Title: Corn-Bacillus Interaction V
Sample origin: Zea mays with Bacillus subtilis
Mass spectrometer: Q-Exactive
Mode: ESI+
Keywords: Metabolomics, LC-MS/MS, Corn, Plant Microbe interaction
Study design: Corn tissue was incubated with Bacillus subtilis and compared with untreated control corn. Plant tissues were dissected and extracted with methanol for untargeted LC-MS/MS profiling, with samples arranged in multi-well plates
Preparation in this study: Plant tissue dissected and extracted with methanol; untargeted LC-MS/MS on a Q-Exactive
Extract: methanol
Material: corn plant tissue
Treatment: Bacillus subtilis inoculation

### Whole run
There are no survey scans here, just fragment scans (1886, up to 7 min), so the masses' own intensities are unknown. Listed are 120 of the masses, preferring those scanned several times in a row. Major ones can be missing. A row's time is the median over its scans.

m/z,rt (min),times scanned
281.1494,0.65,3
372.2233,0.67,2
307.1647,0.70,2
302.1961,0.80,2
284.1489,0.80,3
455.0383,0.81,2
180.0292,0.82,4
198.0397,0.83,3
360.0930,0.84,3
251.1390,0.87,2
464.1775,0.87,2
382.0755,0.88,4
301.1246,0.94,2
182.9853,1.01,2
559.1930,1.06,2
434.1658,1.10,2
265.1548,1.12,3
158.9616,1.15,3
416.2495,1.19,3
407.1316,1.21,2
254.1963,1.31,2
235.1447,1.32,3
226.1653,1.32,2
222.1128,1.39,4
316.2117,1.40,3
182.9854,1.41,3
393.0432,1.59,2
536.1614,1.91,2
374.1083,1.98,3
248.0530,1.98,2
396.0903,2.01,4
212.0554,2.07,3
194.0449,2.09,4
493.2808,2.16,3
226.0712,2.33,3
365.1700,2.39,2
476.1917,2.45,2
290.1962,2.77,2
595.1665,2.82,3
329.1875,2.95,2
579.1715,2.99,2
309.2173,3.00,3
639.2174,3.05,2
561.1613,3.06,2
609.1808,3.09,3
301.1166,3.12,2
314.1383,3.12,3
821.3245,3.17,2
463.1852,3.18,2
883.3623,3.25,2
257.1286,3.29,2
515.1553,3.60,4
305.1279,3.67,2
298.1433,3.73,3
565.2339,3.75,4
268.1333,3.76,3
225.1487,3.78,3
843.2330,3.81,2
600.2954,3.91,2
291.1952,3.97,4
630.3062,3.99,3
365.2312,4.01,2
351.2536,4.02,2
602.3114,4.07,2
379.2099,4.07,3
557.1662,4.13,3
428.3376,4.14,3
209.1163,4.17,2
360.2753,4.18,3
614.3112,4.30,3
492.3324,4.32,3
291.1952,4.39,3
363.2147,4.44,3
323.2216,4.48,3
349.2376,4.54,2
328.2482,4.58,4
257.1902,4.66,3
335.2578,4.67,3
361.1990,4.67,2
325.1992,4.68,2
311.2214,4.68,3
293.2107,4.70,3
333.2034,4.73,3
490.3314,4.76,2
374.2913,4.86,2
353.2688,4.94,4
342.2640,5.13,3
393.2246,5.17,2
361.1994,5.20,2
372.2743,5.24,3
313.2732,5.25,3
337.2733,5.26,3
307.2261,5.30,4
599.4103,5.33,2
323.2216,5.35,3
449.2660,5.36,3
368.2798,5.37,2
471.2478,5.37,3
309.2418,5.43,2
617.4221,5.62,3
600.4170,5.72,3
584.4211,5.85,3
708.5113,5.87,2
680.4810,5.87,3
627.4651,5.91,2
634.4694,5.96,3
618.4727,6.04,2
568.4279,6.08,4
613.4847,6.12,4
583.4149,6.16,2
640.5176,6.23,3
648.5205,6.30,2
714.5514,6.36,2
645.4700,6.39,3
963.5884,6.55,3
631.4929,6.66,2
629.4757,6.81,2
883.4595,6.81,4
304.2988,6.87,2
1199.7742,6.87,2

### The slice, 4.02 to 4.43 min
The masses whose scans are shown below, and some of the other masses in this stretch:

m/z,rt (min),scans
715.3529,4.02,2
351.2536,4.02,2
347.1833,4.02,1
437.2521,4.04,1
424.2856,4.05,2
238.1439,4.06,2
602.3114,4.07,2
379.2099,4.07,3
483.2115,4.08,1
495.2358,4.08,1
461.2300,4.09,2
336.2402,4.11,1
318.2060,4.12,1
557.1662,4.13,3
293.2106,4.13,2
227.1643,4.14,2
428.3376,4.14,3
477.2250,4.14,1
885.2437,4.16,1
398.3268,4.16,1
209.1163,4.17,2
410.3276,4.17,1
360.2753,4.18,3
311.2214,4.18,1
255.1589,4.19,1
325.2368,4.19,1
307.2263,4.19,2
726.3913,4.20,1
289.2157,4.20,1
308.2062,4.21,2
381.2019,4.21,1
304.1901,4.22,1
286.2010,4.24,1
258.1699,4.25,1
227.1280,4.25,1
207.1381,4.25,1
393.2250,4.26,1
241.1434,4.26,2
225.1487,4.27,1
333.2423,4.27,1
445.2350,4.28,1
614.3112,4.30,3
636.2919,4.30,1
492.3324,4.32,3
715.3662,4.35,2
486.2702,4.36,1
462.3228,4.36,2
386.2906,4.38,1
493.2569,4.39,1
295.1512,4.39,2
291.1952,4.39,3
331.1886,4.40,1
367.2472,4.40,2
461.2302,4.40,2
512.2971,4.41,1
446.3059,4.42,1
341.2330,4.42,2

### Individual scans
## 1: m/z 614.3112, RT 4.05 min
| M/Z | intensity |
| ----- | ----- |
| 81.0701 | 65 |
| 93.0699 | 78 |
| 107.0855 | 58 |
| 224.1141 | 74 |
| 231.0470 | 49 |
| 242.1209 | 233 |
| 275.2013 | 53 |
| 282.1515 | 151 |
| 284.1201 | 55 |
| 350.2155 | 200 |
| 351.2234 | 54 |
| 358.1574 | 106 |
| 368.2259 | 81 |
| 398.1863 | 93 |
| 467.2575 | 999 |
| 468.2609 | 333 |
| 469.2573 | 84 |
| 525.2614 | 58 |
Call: Likely formula C29H47N3O9S ([M+H]+, ion C29H48N3O9S+). (p = 0.75). Class: Carboxylic acids and derivatives. This scan alone may not settle the call.
Peaks:
- 81.0701 C6H9+
- 93.0699 C7H9+
- 107.0855 C8H11+
- 224.1141 C8H18NO6+
- 242.1209 C12H20NO2S+
- 275.2013 C18H27O2+
- 282.1515 C15H24NO2S+
- 358.1574 C16H26N2O5S+•
- 368.2259 C20H34NO3S+
- 467.2575 C24H39N2O5S+ (C5H9NO4 lost)
- 525.2614 C26H41N2O7S+ (C3H7NO2 lost)

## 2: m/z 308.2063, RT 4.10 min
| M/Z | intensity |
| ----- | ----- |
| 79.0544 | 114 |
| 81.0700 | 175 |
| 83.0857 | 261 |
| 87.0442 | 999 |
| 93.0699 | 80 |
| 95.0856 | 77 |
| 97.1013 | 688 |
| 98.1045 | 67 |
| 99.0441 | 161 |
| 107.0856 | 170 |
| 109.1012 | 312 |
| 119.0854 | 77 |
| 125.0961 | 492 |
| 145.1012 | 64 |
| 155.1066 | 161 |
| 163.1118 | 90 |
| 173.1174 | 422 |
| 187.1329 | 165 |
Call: Tentative formulas, best first: C14H30NO6+ 0.78. If right, neutral C14H26O6, [M+NH4]+. Under C14H30NO6+: assigned ions: 187.1329 C10H19O3+, 173.1174 C9H17O3+, 163.1118 C11H15O+, 155.1066 C9H15O2+, 145.1012 C11H13+, 125.0961 C8H13O+, 119.0854 C9H11+, 109.1012 C8H13+, 107.0856 C8H11+, 99.0441 C5H7O2+, 97.1013 C7H13+, 95.0856 C7H11+, 93.0699 C7H9+, 87.0442 C4H7O2+, 83.0857 C6H11+, 81.0700 C6H9+, 79.0544 C6H7+. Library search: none.

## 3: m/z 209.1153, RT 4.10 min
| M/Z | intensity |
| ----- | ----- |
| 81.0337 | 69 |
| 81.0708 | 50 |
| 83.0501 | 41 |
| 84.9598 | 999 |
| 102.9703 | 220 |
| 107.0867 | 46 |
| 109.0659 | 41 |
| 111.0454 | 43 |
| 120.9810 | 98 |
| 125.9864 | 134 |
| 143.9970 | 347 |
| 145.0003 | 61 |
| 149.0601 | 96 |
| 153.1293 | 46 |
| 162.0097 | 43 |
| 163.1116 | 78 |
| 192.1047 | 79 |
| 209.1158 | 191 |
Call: Ion formula probably C10H18NaO3+. This spectrum alone may not be enough to confirm it. Some main peaks are unassigned, so the spectrum may be mixed.

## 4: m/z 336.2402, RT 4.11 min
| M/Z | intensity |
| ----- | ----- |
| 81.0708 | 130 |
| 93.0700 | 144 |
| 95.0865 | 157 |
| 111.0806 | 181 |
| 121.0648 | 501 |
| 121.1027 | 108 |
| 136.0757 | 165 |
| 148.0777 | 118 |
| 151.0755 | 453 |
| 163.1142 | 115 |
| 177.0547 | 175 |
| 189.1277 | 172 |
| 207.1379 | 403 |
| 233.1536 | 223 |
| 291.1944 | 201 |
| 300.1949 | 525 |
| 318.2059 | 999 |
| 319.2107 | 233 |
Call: Fragments with one fitting formula: 136.0757 C8H10NO+, 121.0648 C8H9O+, 111.0806 C7H11O+, 93.0700 C7H9+. Possible markers: 136.0757 (tyrosine immonium). No confident formula. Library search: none.

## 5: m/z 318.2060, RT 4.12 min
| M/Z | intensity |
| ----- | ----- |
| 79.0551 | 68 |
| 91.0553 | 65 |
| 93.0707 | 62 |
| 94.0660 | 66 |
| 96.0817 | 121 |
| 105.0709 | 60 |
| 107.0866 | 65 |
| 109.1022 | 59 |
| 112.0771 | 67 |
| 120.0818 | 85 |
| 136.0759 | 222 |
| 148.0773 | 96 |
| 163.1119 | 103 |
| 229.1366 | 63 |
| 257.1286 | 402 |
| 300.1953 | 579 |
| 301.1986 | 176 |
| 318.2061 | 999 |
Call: Ion formula probably C19H28NO3+. This scan alone may not settle the call. (p = 0.88).
Peaks:
- 79.0551 C6H7+
- 93.0707 C7H9+
- 94.0660 C6H8N+
- 96.0817 C6H10N+
- 109.1022 C8H13+
- 136.0759 C8H10NO+ (C11H18O2 lost)
- 163.1119 C11H15O+ (C8H13NO2 lost)
- 300.1953 C19H26NO2+ (H2O lost)
- 318.2061 precursor

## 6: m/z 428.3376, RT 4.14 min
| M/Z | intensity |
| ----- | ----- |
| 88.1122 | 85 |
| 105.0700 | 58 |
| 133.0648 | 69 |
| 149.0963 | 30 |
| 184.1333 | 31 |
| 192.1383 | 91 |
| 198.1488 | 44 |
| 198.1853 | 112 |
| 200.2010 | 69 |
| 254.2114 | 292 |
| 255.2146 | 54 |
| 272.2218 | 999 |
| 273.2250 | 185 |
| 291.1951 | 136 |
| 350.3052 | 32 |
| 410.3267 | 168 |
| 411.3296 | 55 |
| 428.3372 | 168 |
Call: Ion formula probably C24H46NO5+. This scan alone may not settle the call. (p = 0.83).
Peaks:
- 88.1122 C5H14N+
- 105.0700 C8H9+
- 133.0648 C9H9O+
- 192.1383 C12H18NO+
- 198.1488 C11H20NO2+
- 198.1853 C12H24NO+
- 200.2010 C12H26NO+
- 254.2114 C15H28NO2+ (C9H18O3 lost)
- 272.2218 C15H30NO3+ (C9H16O2 lost)
- 410.3267 C24H44NO4+ (H2O lost)
- 428.3372 precursor

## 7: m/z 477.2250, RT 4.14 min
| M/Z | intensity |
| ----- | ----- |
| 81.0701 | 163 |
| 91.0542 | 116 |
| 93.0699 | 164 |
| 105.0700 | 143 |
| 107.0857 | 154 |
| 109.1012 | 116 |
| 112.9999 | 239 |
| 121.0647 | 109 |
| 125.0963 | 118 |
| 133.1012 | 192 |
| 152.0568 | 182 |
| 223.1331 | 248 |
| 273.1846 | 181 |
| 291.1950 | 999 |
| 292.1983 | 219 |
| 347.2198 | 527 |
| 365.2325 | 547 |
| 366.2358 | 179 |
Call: Ion formula probably C24H33N2O8+. This spectrum alone may not be enough to confirm it. (p = 0.60).
Peaks:
- 81.0701 C6H9+
- 91.0542 C7H7+
- 93.0699 C7H9+
- 105.0700 C8H9+
- 107.0857 C8H11+
- 109.1012 C8H13+
- 121.0647 C8H9O+
- 125.0963 C8H13O+
- 133.1012 C10H13+
- 223.1331 C13H19O3+
- 273.1846 C18H25O2+
- 291.1950 C18H27O3+ (C6H6N2O5 lost)
- 365.2325 C21H33O5+ (C3N2O3 lost)

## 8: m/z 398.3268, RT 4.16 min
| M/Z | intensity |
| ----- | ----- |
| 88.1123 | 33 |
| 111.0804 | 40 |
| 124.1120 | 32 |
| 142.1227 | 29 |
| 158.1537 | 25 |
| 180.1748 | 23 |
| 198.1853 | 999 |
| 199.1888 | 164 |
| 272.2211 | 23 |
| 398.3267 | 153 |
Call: Ion formula probably C23H44NO4+. (p = 0.65).
Peaks:
- 111.0804 C7H11O+
- 198.1853 C12H24NO+
- 398.3267 precursor

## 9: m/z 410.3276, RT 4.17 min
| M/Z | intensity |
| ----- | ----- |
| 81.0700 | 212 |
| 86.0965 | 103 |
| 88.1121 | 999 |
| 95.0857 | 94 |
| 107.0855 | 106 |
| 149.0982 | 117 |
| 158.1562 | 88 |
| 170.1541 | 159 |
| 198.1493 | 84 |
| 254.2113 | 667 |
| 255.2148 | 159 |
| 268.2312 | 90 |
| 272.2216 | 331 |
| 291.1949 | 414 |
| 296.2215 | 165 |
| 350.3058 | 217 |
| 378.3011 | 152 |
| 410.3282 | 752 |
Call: Ion formula probably C24H44NO4+. This scan alone may not settle the call. (p = 0.61).
Peaks:
- 81.0700 C6H9+
- 86.0965 C5H12N+
- 88.1121 C5H14N+
- 95.0857 C7H11+
- 107.0855 C8H11+
- 170.1541 C10H20NO+
- 198.1493 C11H20NO2+
- 254.2113 C15H28NO2+ (C9H16O2 lost)
- 272.2216 C15H30NO3+ (C9H14O lost)
- 296.2215 C17H30NO3+ (C7H14O lost)
- 350.3058 C22H40NO2+ (C2H4O2 lost)
- 378.3011 C23H40NO3+ (CH4O lost)
- 410.3282 precursor

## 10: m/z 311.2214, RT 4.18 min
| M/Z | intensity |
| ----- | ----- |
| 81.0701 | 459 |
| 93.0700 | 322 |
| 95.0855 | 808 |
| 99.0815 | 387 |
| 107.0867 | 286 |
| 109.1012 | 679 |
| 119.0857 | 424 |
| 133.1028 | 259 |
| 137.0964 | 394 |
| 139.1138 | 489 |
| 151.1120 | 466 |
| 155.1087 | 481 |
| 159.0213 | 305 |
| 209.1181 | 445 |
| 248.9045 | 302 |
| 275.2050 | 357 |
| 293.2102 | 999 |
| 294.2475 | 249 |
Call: The ion is C18H31O4+.

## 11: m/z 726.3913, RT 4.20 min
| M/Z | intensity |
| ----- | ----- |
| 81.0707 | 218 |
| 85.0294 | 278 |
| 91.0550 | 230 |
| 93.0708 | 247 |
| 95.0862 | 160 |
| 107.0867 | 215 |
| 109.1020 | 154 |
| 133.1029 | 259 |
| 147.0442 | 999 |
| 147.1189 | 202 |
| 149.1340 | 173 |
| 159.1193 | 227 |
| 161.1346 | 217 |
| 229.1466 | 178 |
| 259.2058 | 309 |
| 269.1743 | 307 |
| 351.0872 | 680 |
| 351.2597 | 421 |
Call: Fragments with one fitting formula: 109.1020 C8H13+, 95.0862 C7H11+, 91.0550 C7H7+, 81.0707 C6H9+. Possible markers: 91.0550 (benzyl or tropylium). No confident formula. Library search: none.

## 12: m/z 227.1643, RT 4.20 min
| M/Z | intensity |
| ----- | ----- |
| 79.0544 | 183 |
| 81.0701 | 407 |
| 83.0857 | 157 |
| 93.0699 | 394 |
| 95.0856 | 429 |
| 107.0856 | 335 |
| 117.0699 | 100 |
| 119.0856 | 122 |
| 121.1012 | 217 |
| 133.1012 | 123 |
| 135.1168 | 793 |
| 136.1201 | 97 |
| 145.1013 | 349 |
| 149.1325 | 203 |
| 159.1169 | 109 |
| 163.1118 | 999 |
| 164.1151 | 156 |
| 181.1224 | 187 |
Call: Likely formula C13H22O3 ([M+H]+, ion C13H23O3+). (p = 0.78).
Peaks:
- 79.0544 C6H7+ (C7H16O3 lost)
- 81.0701 C6H9+ (C7H14O3 lost)
- 83.0857 C6H11+ (C7H12O3 lost)
- 93.0699 C7H9+ (C6H14O3 lost)
- 95.0856 C7H11+ (C6H12O3 lost)
- 107.0856 C8H11+ (C5H12O3 lost)
- 117.0699 C9H9+
- 119.0856 C9H11+
- 133.1012 C10H13+
- 135.1168 C10H15+ (C3H8O3 lost)
- 145.1013 C11H13+
- 149.1325 C11H17+ (C2H6O3 lost)
- 159.1169 C12H15+
- 163.1118 C11H15O+
- 181.1224 C11H17O2+ (C2H6O lost)

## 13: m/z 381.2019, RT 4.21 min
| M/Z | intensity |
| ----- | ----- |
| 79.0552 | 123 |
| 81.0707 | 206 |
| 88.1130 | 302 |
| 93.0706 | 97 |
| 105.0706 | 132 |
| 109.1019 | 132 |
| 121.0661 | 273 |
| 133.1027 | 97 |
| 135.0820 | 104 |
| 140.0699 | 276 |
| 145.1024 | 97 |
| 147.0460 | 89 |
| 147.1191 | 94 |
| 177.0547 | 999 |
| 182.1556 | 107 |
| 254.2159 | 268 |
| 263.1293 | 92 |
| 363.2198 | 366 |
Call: Ion formula probably C19H29N2O6+. (p = 0.59).
Peaks:
- 79.0552 C6H7+
- 81.0707 C6H9+
- 88.1130 C5H14N+
- 93.0706 C7H9+
- 105.0706 C8H9+
- 109.1019 C8H13+
- 140.0699 C7H10NO2+
- 177.0547 C10H9O3+

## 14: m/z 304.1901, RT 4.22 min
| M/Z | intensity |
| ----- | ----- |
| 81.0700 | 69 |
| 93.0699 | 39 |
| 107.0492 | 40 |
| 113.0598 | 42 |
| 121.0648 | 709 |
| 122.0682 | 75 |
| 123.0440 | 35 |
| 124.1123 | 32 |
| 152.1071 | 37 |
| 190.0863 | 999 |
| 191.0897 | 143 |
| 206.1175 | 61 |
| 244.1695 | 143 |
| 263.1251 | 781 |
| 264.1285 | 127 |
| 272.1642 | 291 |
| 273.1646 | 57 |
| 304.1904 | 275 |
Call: Ion formula probably C18H26NO3+. (p = 0.76).
Peaks:
- 81.0700 C6H9+
- 107.0492 C7H7O+ (C11H19NO2 lost)
- 113.0598 C6H9O2+ (C12H17NO lost)
- 121.0648 C8H9O+ (C10H17NO2 lost)
- 190.0863 C11H12NO2+ (C7H14O lost)
- 206.1175 C12H16NO2+ (C6H10O lost)
- 244.1695 C16H22NO+ (C2H4O2 lost)
- 272.1642 C17H22NO2+ (CH4O lost)
- 304.1904 precursor

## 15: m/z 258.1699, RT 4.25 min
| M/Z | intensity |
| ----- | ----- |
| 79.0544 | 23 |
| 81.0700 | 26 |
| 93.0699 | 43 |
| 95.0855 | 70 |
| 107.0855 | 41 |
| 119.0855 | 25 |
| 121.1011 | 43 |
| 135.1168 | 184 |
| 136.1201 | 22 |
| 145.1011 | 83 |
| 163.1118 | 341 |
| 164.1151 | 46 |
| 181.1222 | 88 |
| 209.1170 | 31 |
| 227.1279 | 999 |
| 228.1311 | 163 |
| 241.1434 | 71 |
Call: Likely formula C13H20O4 ([M+NH4]+, ion C13H24NO4+). (p = 0.99).
Peaks:
- 93.0699 C7H9+ (C6H15NO4 lost)
- 95.0855 C7H11+ (C6H13NO4 lost)
- 107.0855 C8H11+ (C5H13NO4 lost)
- 135.1168 C10H15+ (C3H9NO4 lost)
- 145.1011 C11H13+
- 163.1118 C11H15O+
- 181.1222 C11H17O2+ (C2H7NO2 lost)
- 227.1279 C12H19O4+ (CH5N lost)
- 241.1434 C13H21O4+ (NH3 lost)

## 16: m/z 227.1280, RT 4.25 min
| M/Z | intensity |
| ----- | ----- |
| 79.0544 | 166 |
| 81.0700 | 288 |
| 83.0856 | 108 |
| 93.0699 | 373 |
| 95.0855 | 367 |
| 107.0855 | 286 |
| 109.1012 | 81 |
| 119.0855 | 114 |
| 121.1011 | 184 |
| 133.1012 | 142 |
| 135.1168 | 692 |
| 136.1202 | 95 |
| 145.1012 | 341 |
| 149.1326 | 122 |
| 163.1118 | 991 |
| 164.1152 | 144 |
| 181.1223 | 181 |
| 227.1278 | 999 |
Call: The ion is C12H19O4+. (p = 1.00).
Peaks:
- 79.0544 C6H7+ (C6H12O4 lost)
- 81.0700 C6H9+ (C6H10O4 lost)
- 83.0856 C6H11+ (C6H8O4 lost)
- 93.0699 C7H9+ (C5H10O4 lost)
- 95.0855 C7H11+ (C5H8O4 lost)
- 107.0855 C8H11+ (C4H8O4 lost)
- 109.1012 C8H13+ (C4H6O4 lost)
- 119.0855 C9H11+ (C3H8O4 lost)
- 133.1012 C10H13+ (C2H6O4 lost)
- 135.1168 C10H15+ (C2H4O4 lost)
- 145.1012 C11H13+
- 149.1326 C11H17+ (CH2O4 lost)
- 163.1118 C11H15O+ (CH2O2 + H2O lost)
- 181.1223 C11H17O2+ (CH2O2 lost)
- 227.1278 precursor

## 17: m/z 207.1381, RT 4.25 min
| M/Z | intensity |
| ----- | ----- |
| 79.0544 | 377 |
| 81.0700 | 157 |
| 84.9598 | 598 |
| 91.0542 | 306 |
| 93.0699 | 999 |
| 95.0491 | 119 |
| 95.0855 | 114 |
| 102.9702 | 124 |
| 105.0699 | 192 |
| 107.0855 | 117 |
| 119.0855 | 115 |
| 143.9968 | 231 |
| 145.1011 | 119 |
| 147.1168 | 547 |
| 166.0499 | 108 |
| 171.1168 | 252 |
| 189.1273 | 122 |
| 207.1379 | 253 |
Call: The ion is C13H19O2+. (p = 1.00).
Peaks:
- 79.0544 C6H7+ (C7H12O2 lost)
- 81.0700 C6H9+ (C7H10O2 lost)
- 91.0542 C7H7+ (C6H12O2 lost)
- 93.0699 C7H9+ (C6H10O2 lost)
- 95.0491 C6H7O+ (C7H12O lost)
- 95.0855 C7H11+ (C6H8O2 lost)
- 105.0699 C8H9+ (C5H10O2 lost)
- 107.0855 C8H11+ (C5H8O2 lost)
- 119.0855 C9H11+ (C4H8O2 lost)
- 145.1011 C11H13+ (C2H6O2 lost)
- 147.1168 C11H15+ (C2H4O2 lost)
- 171.1168 C13H15+ (2 H2O lost)
- 189.1273 C13H17O+ (H2O lost)
- 207.1379 precursor

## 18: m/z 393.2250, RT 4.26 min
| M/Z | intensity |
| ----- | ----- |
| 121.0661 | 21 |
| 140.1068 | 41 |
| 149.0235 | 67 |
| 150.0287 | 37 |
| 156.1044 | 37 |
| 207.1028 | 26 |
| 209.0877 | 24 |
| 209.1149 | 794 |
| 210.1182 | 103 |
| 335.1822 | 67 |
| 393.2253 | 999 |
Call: Ion formula probably C22H33O6+. This scan alone may not settle the call.

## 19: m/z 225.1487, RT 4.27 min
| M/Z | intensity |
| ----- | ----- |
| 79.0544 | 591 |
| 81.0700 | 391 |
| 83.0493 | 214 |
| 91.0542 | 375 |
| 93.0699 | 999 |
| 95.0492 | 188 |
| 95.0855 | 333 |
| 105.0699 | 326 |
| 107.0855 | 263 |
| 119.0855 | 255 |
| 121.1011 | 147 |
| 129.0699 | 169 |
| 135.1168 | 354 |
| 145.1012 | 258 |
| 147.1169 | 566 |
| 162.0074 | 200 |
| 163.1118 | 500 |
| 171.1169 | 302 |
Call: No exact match. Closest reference: Brassylic acid, O=C(O)CCCCCCCCCCCC(=O)O ([M+H-H2O]+ 227.1642), shifted by -2.0157 (-H2). Ion formula C13H21O3+. The formula is firmer than the structure.
Peaks:
- 79.0544 C6H7+ (C7H14O3 lost)
- 81.0700 C6H9+ (C7H12O3 lost)
- 83.0493 C5H7O+ (C8H14O2 lost)
- 91.0542 C7H7+ (C6H14O3 lost)
- 93.0699 C7H9+ (C6H12O3 lost)
- 95.0492 C6H7O+ (C7H14O2 lost)
- 95.0855 C7H11+ (C6H10O3 lost)
- 105.0699 C8H9+ (C5H12O3 lost)
- 107.0855 C8H11+ (C5H10O3 lost)
- 119.0855 C9H11+ (C4H10O3 lost)
- 129.0699 C10H9+
- 135.1168 C10H15+ (C3H6O3 lost)
- 145.1012 C11H13+
- 147.1169 C11H15+ (C2H6O3 lost)
- 171.1169 C13H15+ (3 H2O lost)

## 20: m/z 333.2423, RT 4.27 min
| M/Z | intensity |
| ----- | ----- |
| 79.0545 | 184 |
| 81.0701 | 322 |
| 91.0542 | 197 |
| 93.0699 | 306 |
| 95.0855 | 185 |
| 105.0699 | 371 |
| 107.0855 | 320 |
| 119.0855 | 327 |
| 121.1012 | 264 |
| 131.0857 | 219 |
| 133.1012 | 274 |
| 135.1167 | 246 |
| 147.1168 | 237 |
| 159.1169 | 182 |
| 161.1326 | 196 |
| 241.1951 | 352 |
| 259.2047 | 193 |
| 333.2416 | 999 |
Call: The ion is C21H33O3+. (p = 0.99).
Peaks:
- 79.0545 C6H7+
- 81.0701 C6H9+
- 91.0542 C7H7+
- 93.0699 C7H9+
- 95.0855 C7H11+
- 105.0699 C8H9+
- 107.0855 C8H11+
- 119.0855 C9H11+
- 131.0857 C10H11+
- 133.1012 C10H13+
- 135.1167 C10H15+ (C11H18O3 lost)
- 147.1168 C11H15+ (C10H18O3 lost)
- 159.1169 C12H15+ (C9H18O3 lost)
- 161.1326 C12H17+ (C9H16O3 lost)
- 241.1951 C18H25+ (C3H8O3 lost)
- 259.2047 C18H27O+ (C3H6O2 lost)
- 333.2416 precursor

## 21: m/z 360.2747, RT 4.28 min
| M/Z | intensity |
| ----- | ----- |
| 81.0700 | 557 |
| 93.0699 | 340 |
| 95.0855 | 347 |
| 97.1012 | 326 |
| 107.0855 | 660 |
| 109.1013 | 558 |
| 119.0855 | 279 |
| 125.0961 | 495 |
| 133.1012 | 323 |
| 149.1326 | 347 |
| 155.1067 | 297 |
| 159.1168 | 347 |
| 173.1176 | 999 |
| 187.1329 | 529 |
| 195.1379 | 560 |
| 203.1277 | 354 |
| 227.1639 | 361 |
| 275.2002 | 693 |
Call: Likely formula C19H34O5 ([M+NH4]+, ion C19H38NO5+). (p = 0.98). Class: Fatty Acyls.
Peaks:
- 81.0700 C6H9+
- 93.0699 C7H9+
- 95.0855 C7H11+
- 97.1012 C7H13+
- 107.0855 C8H11+
- 109.1013 C8H13+
- 119.0855 C9H11+
- 125.0961 C8H13O+
- 133.1012 C10H13+
- 149.1326 C11H17+
- 155.1067 C9H15O2+
- 159.1168 C12H15+
- 173.1176 C9H17O3+ (C10H21NO2 lost)
- 187.1329 C10H19O3+ (C9H19NO2 lost)
- 195.1379 C12H19O2+
- 203.1277 C10H19O4+ (C9H19NO lost)
- 227.1639 C13H23O3+ (C6H15NO2 lost)
- 275.2002 C18H27O2+

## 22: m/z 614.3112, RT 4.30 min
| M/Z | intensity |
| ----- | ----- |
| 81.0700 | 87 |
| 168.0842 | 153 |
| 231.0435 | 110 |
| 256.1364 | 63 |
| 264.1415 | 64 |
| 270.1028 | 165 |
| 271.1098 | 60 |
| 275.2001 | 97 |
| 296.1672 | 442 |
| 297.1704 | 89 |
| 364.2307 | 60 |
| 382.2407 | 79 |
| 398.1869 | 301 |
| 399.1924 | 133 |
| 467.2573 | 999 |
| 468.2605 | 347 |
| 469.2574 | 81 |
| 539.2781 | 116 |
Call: Likely formula C29H47N3O9S ([M+H]+, ion C29H48N3O9S+). (p = 0.81). Class: Carboxylic acids and derivatives. Another ion of the same compound would help confirm this.
Peaks:
- 81.0700 C6H9+
- 168.0842 C9H14NS+
- 256.1364 C13H22NO2S+
- 264.1415 C15H22NOS+
- 270.1028 C18H12N3+
- 271.1098 C12H19N2O3S+
- 275.2001 C18H27O2+
- 296.1672 C16H26NO2S+
- 364.2307 C21H34NO2S+
- 382.2407 C21H36NO3S+
- 398.1869 C19H30N2O5S+•
- 467.2573 C24H39N2O5S+ (C5H9NO4 lost)
- 539.2781 C27H43N2O7S+ (C2H5NO2 lost)

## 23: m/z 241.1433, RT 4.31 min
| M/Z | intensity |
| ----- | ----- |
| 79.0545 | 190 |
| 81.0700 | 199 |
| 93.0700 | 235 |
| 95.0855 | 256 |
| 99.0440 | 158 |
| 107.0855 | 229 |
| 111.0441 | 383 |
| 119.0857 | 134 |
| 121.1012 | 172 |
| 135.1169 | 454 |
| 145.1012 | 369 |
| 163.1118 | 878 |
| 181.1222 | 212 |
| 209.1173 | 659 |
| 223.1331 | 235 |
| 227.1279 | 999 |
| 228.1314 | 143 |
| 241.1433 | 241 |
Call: Appears at about the same time as scan 15, and the two masses fit one molecule, C13H20O4, as [M+NH4]+ there and [M+H]+ here. The ion is then C13H21O4+.
Peaks:
- 79.0545 C6H7+ (C7H14O4 lost)
- 81.0700 C6H9+ (C7H12O4 lost)
- 93.0700 C7H9+ (C6H12O4 lost)
- 95.0855 C7H11+ (C6H10O4 lost)
- 99.0440 C5H7O2+ (C8H14O2 lost)
- 107.0855 C8H11+ (C5H10O4 lost)
- 111.0441 C6H7O2+ (C7H14O2 lost)
- 119.0857 C9H11+ (C4H10O4 lost)
- 135.1169 C10H15+ (C3H6O4 lost)
- 145.1012 C11H13+
- 163.1118 C11H15O+ (C2H6O3 lost)
- 181.1222 C11H17O2+ (C2H4O2 lost)
- 209.1173 C12H17O3+ (CH4O lost)
- 223.1331 C13H19O3+ (H2O lost)
- 227.1279 C12H19O4+ (CH2 lost)
- 241.1433 precursor

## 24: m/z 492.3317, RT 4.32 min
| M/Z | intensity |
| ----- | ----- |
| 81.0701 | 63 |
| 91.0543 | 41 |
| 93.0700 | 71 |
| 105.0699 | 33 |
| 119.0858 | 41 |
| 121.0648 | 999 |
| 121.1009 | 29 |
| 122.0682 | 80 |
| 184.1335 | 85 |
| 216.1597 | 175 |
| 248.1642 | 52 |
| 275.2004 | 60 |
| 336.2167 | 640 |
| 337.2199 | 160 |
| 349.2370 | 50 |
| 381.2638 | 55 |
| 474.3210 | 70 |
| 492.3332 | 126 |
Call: The ion is best explained as C28H46NO6+.
Peaks:
- 81.0701 C6H9+
- 91.0543 C7H7+
- 93.0700 C7H9+
- 119.0858 C9H11+
- 121.0648 C8H9O+
- 184.1335 C10H18NO2+
- 216.1597 C11H22NO3+
- 248.1642 C15H22NO2+
- 275.2004 C18H27O2+
- 336.2167 C19H30NO4+ (C9H16O2 lost)
- 349.2370 C21H33O4+ (C7H13NO2 lost)
- 381.2638 C22H37O5+ (C6H9NO lost)
- 474.3210 C28H44NO5+ (H2O lost)
- 492.3332 precursor

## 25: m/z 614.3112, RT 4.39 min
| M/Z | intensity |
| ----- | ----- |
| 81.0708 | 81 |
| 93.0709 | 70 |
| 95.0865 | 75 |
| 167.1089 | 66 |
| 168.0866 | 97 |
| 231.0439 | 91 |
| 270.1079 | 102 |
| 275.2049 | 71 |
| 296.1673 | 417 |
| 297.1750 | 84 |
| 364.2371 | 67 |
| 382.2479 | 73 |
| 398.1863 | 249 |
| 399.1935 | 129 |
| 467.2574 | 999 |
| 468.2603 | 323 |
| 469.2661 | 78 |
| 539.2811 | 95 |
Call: Ion formula probably C29H48N3O9S+. Another ion of the same compound would help confirm this. (p = 0.59).
Peaks:
- 81.0708 C6H9+
- 95.0865 C7H11+
- 168.0866 C5H14NO5+
- 270.1079 C11H16N3O5+
- 275.2049 C15H31O2S+
- 296.1673 C16H26NO2S+
- 382.2479 C23H32N3O2+
- 399.1935 C19H31N2O5S+
- 467.2574 C24H39N2O5S+ (C5H9NO4 lost)
- 539.2811 C27H43N2O7S+ (C2H5NO2 lost)

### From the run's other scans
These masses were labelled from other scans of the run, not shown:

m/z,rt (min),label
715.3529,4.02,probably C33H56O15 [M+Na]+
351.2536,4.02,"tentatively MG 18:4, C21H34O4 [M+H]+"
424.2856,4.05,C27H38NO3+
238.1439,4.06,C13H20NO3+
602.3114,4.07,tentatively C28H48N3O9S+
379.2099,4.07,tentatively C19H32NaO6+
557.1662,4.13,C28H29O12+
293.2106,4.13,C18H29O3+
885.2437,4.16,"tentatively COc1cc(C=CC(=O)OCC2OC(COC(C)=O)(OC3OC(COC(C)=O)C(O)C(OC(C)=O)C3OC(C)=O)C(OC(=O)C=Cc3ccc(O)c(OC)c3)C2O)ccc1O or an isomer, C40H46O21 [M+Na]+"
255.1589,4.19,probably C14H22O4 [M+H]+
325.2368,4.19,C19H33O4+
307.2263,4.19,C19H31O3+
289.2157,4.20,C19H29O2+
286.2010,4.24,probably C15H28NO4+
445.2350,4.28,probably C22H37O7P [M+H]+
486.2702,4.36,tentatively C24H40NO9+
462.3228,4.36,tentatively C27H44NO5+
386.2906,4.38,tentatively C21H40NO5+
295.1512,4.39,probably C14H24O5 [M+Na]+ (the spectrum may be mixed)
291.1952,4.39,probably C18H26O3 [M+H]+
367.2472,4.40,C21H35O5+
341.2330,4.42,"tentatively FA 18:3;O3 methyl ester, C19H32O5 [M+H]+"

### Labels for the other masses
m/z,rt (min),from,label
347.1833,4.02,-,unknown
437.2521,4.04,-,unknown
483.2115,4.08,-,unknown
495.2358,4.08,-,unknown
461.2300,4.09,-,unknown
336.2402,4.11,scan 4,unknown
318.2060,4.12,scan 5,tentatively C19H28NO3+
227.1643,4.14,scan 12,probably C13H22O3 [M+H]+
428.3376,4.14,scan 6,tentatively C24H46NO5+
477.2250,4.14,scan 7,tentatively C24H33N2O8+
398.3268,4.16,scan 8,tentatively C23H44NO4+
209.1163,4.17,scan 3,tentatively C10H18NaO3+ (the spectrum may be mixed)
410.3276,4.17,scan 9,tentatively C24H44NO4+
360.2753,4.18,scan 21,probably C19H34O5 [M+NH4]+
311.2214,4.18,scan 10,probably C18H31O4+
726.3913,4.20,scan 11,unknown
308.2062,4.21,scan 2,unknown
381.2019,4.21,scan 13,tentatively C19H29N2O6+
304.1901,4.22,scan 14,tentatively C18H26NO3+
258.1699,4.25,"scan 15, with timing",probably [M+NH4]+ of the molecule that gives 241.1434 (C13H20O4)
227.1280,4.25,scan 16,C12H19O4+
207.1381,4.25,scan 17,C13H19O2+
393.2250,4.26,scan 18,tentatively C22H33O6+
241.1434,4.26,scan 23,probably C13H20O4 [M+H]+
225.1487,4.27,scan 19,C13H21O3+
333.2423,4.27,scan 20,C21H33O3+
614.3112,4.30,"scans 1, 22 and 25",probably C29H47N3O9S [M+H]+
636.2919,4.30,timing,probably [M+Na]+ of the molecule that gives 614.3112 (C29H47N3O9S)
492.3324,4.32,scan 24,C28H46NO6+
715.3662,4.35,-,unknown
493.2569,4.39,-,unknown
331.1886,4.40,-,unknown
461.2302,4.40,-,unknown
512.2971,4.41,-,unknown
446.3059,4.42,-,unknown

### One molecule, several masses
- At 4.26 min, 2 masses probably come from one molecule, C13H20O4: 241.1434 [M+H]+ and 258.1699 [M+NH4]+.
- At 4.30 min, 2 masses probably come from one molecule, C29H47N3O9S: 614.3112 [M+H]+ and 636.2919 [M+Na]+.